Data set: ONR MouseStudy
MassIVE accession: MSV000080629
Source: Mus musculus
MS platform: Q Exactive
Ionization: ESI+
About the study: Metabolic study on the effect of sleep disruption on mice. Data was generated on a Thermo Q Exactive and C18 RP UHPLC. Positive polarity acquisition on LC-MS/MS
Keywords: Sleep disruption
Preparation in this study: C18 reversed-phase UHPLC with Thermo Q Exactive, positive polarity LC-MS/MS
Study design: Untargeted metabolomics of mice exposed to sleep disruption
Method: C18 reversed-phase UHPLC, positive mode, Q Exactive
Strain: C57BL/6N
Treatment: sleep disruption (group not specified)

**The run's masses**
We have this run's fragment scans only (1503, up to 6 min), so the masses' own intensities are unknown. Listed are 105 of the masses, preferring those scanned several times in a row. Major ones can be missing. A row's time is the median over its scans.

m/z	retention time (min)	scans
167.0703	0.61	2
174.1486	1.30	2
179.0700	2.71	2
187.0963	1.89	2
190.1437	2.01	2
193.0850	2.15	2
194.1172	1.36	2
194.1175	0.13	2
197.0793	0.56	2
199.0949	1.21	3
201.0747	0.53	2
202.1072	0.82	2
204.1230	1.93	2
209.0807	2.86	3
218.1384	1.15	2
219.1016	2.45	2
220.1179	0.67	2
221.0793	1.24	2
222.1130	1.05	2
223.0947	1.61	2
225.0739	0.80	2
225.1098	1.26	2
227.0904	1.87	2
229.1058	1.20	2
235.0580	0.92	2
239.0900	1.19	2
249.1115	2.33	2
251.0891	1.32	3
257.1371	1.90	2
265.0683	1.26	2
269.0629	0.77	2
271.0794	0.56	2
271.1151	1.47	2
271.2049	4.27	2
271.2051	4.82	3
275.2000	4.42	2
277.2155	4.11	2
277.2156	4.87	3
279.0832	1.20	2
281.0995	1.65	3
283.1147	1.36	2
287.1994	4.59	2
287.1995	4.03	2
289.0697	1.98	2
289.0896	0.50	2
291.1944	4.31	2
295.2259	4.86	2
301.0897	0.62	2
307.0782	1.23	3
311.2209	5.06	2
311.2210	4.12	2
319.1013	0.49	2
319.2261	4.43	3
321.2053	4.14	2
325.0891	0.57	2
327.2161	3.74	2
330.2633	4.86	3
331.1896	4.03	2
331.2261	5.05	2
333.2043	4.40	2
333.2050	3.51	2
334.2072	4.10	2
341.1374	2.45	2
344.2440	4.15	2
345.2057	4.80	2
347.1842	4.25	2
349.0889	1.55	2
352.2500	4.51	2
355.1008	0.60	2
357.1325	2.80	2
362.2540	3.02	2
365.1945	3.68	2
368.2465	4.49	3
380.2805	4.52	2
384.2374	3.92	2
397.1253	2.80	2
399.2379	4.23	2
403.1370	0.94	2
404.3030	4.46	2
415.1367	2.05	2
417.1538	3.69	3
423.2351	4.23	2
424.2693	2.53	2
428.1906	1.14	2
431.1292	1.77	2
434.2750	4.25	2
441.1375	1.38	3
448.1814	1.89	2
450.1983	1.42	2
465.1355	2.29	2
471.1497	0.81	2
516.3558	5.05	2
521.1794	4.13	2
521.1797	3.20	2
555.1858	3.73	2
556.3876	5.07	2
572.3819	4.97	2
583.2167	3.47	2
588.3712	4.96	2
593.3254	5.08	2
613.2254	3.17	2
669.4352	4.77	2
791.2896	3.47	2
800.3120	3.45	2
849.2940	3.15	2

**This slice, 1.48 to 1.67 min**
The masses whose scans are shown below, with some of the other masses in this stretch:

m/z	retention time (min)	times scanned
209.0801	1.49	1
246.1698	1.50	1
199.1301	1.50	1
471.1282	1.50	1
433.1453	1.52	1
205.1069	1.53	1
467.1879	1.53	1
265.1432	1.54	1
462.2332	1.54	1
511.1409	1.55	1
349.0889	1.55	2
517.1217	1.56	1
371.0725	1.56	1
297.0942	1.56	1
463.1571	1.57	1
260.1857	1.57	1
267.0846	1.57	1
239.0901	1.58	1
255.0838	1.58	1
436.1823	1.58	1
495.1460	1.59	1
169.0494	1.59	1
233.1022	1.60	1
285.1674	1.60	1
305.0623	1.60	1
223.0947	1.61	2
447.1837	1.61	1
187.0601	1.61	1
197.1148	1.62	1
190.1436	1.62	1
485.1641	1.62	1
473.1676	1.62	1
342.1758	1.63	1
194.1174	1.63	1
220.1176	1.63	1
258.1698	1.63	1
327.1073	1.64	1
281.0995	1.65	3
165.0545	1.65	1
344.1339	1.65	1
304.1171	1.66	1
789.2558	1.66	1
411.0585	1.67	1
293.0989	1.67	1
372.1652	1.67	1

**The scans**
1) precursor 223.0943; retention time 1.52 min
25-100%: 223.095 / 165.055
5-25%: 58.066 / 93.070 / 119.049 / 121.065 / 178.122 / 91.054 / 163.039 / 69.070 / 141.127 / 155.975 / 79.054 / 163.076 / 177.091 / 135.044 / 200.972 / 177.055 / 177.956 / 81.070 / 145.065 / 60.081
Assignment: Fragments with one fitting formula: 93.070 C7H9+, 81.070 C6H9+, 79.054 C6H7+, 69.070 C5H9+, 60.081 C3H10N+, 58.066 C3H8N+.

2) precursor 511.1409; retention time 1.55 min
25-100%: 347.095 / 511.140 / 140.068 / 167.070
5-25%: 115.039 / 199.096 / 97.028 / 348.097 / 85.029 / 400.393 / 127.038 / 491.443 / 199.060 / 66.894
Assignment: C21H28NaO13+; most likely C21H28O13 as [M+Na]+. No structure assigned. Confidence 0.76.
Peak formulas, by exact mass: 511.140 C21H28NaO13+ (precursor); 199.096 C10H15O4+; 199.060 C9H11O5+; 167.070 C9H11O3+; 127.038 C6H7O3+; 115.039 C5H7O3+; 97.028 C5H5O2+; 85.029 C4H5O2+

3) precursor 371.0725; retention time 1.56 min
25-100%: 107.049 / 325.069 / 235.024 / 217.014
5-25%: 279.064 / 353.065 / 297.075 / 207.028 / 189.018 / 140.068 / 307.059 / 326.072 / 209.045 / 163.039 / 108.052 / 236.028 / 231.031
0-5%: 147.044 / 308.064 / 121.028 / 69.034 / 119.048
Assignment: Losses from the precursor: CH2O2 to 325.069.

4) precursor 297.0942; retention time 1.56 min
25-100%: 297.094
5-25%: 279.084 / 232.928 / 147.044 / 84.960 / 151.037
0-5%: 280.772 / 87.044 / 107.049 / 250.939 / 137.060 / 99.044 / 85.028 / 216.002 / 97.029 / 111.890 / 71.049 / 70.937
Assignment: Best ion formula, uncertain: C12H18NaO7+. This scan alone may not settle the call. Confidence 0.57.
Peak formulas, by exact mass: 297.094 C12H18NaO7+ (precursor); 279.084 C12H16NaO6+ (H2O lost); 151.037 C6H8NaO3+; 147.044 C9H7O2+; 137.060 C8H9O2+; 107.049 C7H7O+; 99.044 C5H7O2+; 97.029 C5H5O2+; 87.044 C4H7O2+; 85.028 C4H5O2+; 71.049 C4H7O+

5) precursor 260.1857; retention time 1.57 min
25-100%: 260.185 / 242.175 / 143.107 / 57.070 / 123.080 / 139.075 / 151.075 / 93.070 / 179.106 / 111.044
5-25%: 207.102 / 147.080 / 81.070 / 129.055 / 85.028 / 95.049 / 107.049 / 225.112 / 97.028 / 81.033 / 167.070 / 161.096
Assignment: Best ion formula, uncertain: C13H26NO4+. Confidence 0.83.
Peak formulas, by exact mass: 260.185 C13H26NO4+ (precursor); 242.175 C13H24NO3+ (H2O lost); 179.106 C11H15O2+; 161.096 C11H13O+; 147.080 C10H11O+; 143.107 C8H15O2+; 139.075 C8H11O2+; 129.055 C6H9O3+; 123.080 C8H11O+; 111.044 C6H7O2+; 107.049 C7H7O+; 97.028 C5H5O2+; 95.049 C6H7O+; 93.070 C7H9+; 85.028 C4H5O2+; 81.070 C6H9+; 81.033 C5H5O+; 57.070 C4H9+

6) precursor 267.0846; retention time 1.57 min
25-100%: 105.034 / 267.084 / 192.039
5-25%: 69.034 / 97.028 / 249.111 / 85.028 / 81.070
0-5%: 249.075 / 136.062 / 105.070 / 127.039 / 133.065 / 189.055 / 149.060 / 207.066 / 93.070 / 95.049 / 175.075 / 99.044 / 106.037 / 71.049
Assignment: Losses from the precursor: C6H10O5 to 105.034. Fragments with one fitting formula: 85.028 C4H5O2+, 81.070 C6H9+.

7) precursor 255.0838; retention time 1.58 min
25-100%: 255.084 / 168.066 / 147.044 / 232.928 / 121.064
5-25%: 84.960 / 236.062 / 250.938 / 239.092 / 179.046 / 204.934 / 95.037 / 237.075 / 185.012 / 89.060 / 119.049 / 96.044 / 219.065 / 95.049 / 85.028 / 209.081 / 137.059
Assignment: Losses from the precursor: H2O to 237.075. Fragments with one fitting formula: 89.060 C4H9O2+, 85.028 C4H5O2+.

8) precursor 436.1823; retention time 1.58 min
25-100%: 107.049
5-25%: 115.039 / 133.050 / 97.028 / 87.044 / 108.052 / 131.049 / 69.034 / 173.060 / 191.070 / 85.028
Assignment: Level 3: related to the [M+NH4]+ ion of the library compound, CC(CCc1ccc(O)cc1)OC1OC(COC2OCC(O)(CO)C2O)C(O)C(O)C1O, with -C3H6 (-42.0470 Da). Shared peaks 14, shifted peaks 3. Ion C18H30NO11+, neutral C18H26O11. The scaffold is a hypothesis.
Peak formulas, by exact mass: 191.070 C11H11O3+; 173.060 C11H9O2+; 133.050 C5H9O4+; 131.049 C9H7O+; 115.039 C5H7O3+; 107.049 C7H7O+; 97.028 C5H5O2+; 87.044 C4H7O2+; 85.028 C4H5O2+; 69.034 C4H5O+

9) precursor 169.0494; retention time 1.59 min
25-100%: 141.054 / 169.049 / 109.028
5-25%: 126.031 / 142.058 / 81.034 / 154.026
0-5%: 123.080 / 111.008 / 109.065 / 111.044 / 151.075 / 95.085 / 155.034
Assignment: C8H9O4+; most likely C8H8O4 as [M+H]+. No structure assigned. Confidence 0.83.
Peak formulas, by exact mass: 169.049 C8H9O4+ (precursor); 141.054 C7H9O3+ (CO lost); 126.031 C6H6O3+•; 109.028 C6H5O2+ (C2H4O2 lost); 81.034 C5H5O+ (C3H4O3 lost)

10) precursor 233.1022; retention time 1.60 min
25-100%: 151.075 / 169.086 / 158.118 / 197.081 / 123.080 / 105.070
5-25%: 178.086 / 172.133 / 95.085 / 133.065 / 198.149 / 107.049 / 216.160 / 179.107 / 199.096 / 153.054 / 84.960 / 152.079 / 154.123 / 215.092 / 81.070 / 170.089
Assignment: C10H17O6+; most likely C10H16O6 as [M+H]+. No structure assigned. Confidence 0.96.
Peak formulas, by exact mass: 215.092 C10H15O5+ (H2O lost); 197.081 C10H13O4+ (2 H2O lost); 169.086 C9H13O3+ (CH2O2 + H2O lost); 153.054 C8H9O3+; 151.075 C9H11O2+; 133.065 C9H9O+; 123.080 C8H11O+; 107.049 C7H7O+; 105.070 C8H9+; 95.085 C7H11+; 81.070 C6H9+

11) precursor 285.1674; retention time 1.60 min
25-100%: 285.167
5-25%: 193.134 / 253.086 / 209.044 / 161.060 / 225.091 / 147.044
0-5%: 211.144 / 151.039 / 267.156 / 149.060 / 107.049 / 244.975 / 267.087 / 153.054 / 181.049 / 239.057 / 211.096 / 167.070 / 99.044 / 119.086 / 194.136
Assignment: Losses from the precursor: H2O to 267.156. Fragments with one fitting formula: 119.086 C9H11+.

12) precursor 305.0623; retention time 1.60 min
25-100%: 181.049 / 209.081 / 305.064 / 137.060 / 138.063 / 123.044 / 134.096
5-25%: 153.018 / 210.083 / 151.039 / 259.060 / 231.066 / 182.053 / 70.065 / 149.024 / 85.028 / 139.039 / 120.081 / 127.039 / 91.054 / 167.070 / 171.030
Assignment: Fragments with one fitting formula: 91.054 C7H7+, 85.028 C4H5O2+, 70.065 C4H8N+. Ranked ion formulas (unconfirmed): C11H17N2O4S2+, score 0.41.

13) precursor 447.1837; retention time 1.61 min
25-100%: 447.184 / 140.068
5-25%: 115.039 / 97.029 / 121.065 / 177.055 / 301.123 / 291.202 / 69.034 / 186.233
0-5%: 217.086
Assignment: Fragments with one fitting formula: 115.039 C5H7O3+, 69.034 C4H5O+.

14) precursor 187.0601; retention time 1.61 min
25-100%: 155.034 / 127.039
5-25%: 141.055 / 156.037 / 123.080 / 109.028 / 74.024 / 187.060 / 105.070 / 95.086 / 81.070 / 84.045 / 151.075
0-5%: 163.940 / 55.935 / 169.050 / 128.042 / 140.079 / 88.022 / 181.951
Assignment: C8H11O5+; most likely C8H10O5 as [M+H]+. No structure assigned. Confidence 0.95.
Peak formulas, by exact mass: 187.060 C8H11O5+ (precursor); 155.034 C7H7O4+ (CH4O lost); 141.055 C7H9O3+ (CH2O2 lost); 127.039 C6H7O3+ (C2H4O2 lost); 109.028 C6H5O2+ (C2H6O3 lost); 81.070 C6H9+
Chance of each structure for C8H10O5 [M+H]+: 5,6-dimethoxybenzene-1,2,4-triol, COc1c(O)cc(O)c(O)c1OC: 0.08; 3,6-dimethoxybenzene-1,2,4-triol, COc1cc(O)c(OC)c(O)c1O (in silico): 0.07; 2,4-dimethoxybenzene-1,3,5-triol, COc1c(O)cc(O)c(OC)c1O: 0.04; 4R-Talactone B, COC(=O)CC1=C(O)C(=O)OC1C: 0.04; other: 0.77

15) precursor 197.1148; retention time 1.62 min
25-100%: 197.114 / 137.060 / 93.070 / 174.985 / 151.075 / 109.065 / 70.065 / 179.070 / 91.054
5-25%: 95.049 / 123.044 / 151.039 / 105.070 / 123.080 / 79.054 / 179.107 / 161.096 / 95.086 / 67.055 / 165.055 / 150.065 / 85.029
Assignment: No annotation.

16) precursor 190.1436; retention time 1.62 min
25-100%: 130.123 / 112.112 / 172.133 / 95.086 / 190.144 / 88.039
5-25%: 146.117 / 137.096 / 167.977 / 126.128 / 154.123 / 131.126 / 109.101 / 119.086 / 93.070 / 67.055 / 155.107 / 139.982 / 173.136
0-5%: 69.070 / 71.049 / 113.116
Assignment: C9H20NO3+; most likely C9H19NO3 as [M+H]+. No structure assigned. Confidence 0.97. Likely class: Carboxylic acids and derivatives.
Peak formulas, by exact mass: 190.144 C9H20NO3+ (precursor); 172.133 C9H18NO2+ (H2O lost); 155.107 C9H15O2+ (H2O + NH3 lost); 154.123 C9H16NO+ (2 H2O lost); 146.117 C7H16NO2+ (C2H4O lost); 137.096 C9H13O+ (2 H2O + NH3 lost); 130.123 C7H16NO+ (C2H4O2 lost); 126.128 C8H16N+ (CH2O2 + H2O lost); 119.086 C9H11+; 112.112 C7H14N+ (C2H6O3 lost); 109.101 C8H13+; 95.086 C7H11+; 93.070 C7H9+; 88.039 C3H6NO2+; 71.049 C4H7O+; 69.070 C5H9+; 67.055 C5H7+
Chance of each structure for C9H19NO3 [M+H]+: CCCCCC(O)C(N)CC(=O)O (in silico): 0.13; other: 0.87

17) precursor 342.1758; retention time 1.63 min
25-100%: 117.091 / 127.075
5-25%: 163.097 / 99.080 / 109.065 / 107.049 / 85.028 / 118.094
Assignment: C13H28NO9+; most likely C13H24O9 as [M+NH4]+. No structure assigned. Confidence 0.98. Likely class: Fatty Acyls.
Peak formulas, by exact mass: 163.097 C7H15O4+; 127.075 C7H11O2+; 117.091 C6H13O2+; 109.065 C7H9O+; 107.049 C7H7O+; 99.080 C6H11O+; 85.028 C4H5O2+

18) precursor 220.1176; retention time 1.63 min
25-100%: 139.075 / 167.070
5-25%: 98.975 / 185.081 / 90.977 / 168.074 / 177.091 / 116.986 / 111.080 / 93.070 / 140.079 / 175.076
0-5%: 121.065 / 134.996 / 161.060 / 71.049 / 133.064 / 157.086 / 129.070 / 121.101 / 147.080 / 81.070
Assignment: C9H18NO5+; most likely C9H14O5 as [M+NH4]+. No structure assigned. Confidence 0.96.
Peak formulas, by exact mass: 185.081 C9H13O4+ (H2O + NH3 lost); 167.070 C9H11O3+ (2 H2O + NH3 lost); 139.075 C8H11O2+; 121.065 C8H9O+; 111.080 C7H11O+; 93.070 C7H9+; 71.049 C4H7O+
Chance of each structure for C9H14O5 [M+NH4]+: 4-oxononanedioic acid, O=C(O)CCCCC(=O)CCC(=O)O: 0.05; 5-oxononanedioic acid, O=C(O)CCCC(=O)CCCC(=O)O: 0.05; other: 0.90

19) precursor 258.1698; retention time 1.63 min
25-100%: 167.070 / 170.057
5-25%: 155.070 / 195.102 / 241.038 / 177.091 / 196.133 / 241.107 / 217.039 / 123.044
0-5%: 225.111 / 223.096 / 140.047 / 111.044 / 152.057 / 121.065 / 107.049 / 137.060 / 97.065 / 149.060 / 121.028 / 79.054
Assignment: Best ion formula, uncertain: C13H24NO4+. The call may need more than this one scan. Much of the strong signal is not assigned to this ion.

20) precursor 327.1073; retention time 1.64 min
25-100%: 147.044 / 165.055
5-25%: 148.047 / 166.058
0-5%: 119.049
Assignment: [M+H]+ of C15H18O8; probably Coumaroyl Hexoside, O=C(C=Cc1ccc(O)cc1)OC1OC(CO)C(O)C(O)C1O or a near isomer. Confidence 0.80. Likely class: Cinnamic acids and derivatives.
Peak formulas, by exact mass: 165.055 C9H9O3+; 147.044 C9H7O2+; 119.049 C8H7O+
Chance of each structure for C15H18O8 [M+H]+: Coumaroyl Hexoside, O=C(C=Cc1ccc(O)cc1)OC1OC(CO)C(O)C(O)C1O: 0.33; O=C(O)C=Cc1ccc(OC2OC(CO)C(O)C(O)C2O)cc1: 0.07; O=C(C=Cc1ccccc1O)OC1OC(CO)C(O)C(O)C1O: 0.04; O=C(C=Cc1ccc(O)cc1)OCC1OC(O)C(O)C(O)C1O: 0.03; O=c1ccc2c(o1)CC(OC1OC(CO)C(O)C(O)C1O)C=C2: 0.03; other: 0.50

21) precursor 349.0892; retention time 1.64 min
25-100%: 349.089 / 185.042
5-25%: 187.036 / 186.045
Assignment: Appears at about the same time as scan 20, and together they fit one molecule, C15H18O8, as [M+H]+ there and [M+Na]+ here. The ion is then C15H18NaO8+.
Peak formulas, by exact mass: 349.089 C15H18NaO8+ (precursor); 187.036 C9H8NaO3+; 185.042 C6H10NaO5+
Chance of each structure for C15H18O8 [M+Na]+: O=C(C=Cc1ccccc1O)OC1OC(CO)C(O)C(O)C1O: 0.08; O=C(O)C=Cc1ccccc1OC1OC(CO)C(O)C(O)C1O: 0.05; O=C(O)C=Cc1ccc(OC2OC(CO)C(O)C(O)C2O)cc1: 0.05; Coumaroyl Hexoside, O=C(C=Cc1ccc(O)cc1)OC1OC(CO)C(O)C(O)C1O: 0.05; other: 0.77

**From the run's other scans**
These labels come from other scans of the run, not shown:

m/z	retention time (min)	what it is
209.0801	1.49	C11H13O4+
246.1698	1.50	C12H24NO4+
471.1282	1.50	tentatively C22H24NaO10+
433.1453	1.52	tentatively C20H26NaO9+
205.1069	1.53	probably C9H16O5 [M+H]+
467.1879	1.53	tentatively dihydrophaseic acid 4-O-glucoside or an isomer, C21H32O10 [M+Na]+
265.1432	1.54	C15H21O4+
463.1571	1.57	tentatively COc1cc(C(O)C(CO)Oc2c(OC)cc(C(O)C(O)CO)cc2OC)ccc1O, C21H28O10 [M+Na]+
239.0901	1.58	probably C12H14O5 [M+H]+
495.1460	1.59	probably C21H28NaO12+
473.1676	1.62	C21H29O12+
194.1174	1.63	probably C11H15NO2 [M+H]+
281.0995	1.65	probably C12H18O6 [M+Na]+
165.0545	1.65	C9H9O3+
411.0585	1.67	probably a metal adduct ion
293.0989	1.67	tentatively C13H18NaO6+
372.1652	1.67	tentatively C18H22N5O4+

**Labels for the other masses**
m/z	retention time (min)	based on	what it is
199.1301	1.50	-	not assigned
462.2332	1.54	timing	probably [M+NH4]+ of the molecule that gives 467.1879 (tentatively dihydrophaseic acid 4-O-glucoside or an isomer)
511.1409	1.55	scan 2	probably C21H28O13 [M+Na]+
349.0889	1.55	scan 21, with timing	probably [M+Na]+ of the molecule that gives 327.1073 (likely Coumaroyl Hexoside or an isomer)
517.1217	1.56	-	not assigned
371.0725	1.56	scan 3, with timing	probably [M+2Na-H]+ of the molecule that gives 327.1073 (likely Coumaroyl Hexoside or an isomer)
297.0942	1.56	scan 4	tentatively C12H18NaO7+
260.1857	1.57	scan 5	tentatively C13H26NO4+
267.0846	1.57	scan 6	not assigned
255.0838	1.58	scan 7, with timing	probably [M+Na]+ of the molecule that gives 233.1022 (C10H16O6)
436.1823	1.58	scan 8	probably C18H26O11 [M+NH4]+
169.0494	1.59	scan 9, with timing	probably [M+H-H2O]+ of the molecule that gives 187.0601 (C8H10O5)
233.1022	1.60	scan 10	probably C10H16O6 [M+H]+
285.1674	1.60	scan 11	not assigned
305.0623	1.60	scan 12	not assigned
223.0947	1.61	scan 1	not assigned
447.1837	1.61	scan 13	not assigned
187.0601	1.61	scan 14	probably C8H10O5 [M+H]+
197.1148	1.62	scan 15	not assigned
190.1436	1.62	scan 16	probably C9H19NO3 [M+H]+
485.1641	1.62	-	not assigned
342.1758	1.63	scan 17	probably C13H24O9 [M+NH4]+
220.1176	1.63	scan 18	probably C9H14O5 [M+NH4]+
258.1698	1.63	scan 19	tentatively C13H24NO4+ (the spectrum may be mixed)
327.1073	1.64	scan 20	likely Coumaroyl Hexoside or an isomer, C15H18O8 [M+H]+
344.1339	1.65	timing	probably [M+NH4]+ of the molecule that gives 327.1073 (likely Coumaroyl Hexoside or an isomer)
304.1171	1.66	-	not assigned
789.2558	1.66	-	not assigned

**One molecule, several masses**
- At 1.53 min, 2 masses probably come from one molecule, tentatively dihydrophaseic acid 4-O-glucoside or an isomer (C21H32O10): 467.1879 [M+Na]+ and 462.2332 [M+NH4]+.
- At 1.60 min, 2 masses probably come from one molecule, C10H16O6: 233.1022 [M+H]+ and 255.0838 [M+Na]+.
- At 1.61 min, 2 masses probably come from one molecule, C8H10O5: 187.0601 [M+H]+ and 169.0494 [M+H-H2O]+.
- At 1.64 min, 4 masses probably come from one molecule, likely Coumaroyl Hexoside or an isomer (C15H18O8): 327.1073 [M+H]+, 349.0889 [M+Na]+, 344.1339 [M+NH4]+ and 371.0725 [M+2Na-H]+.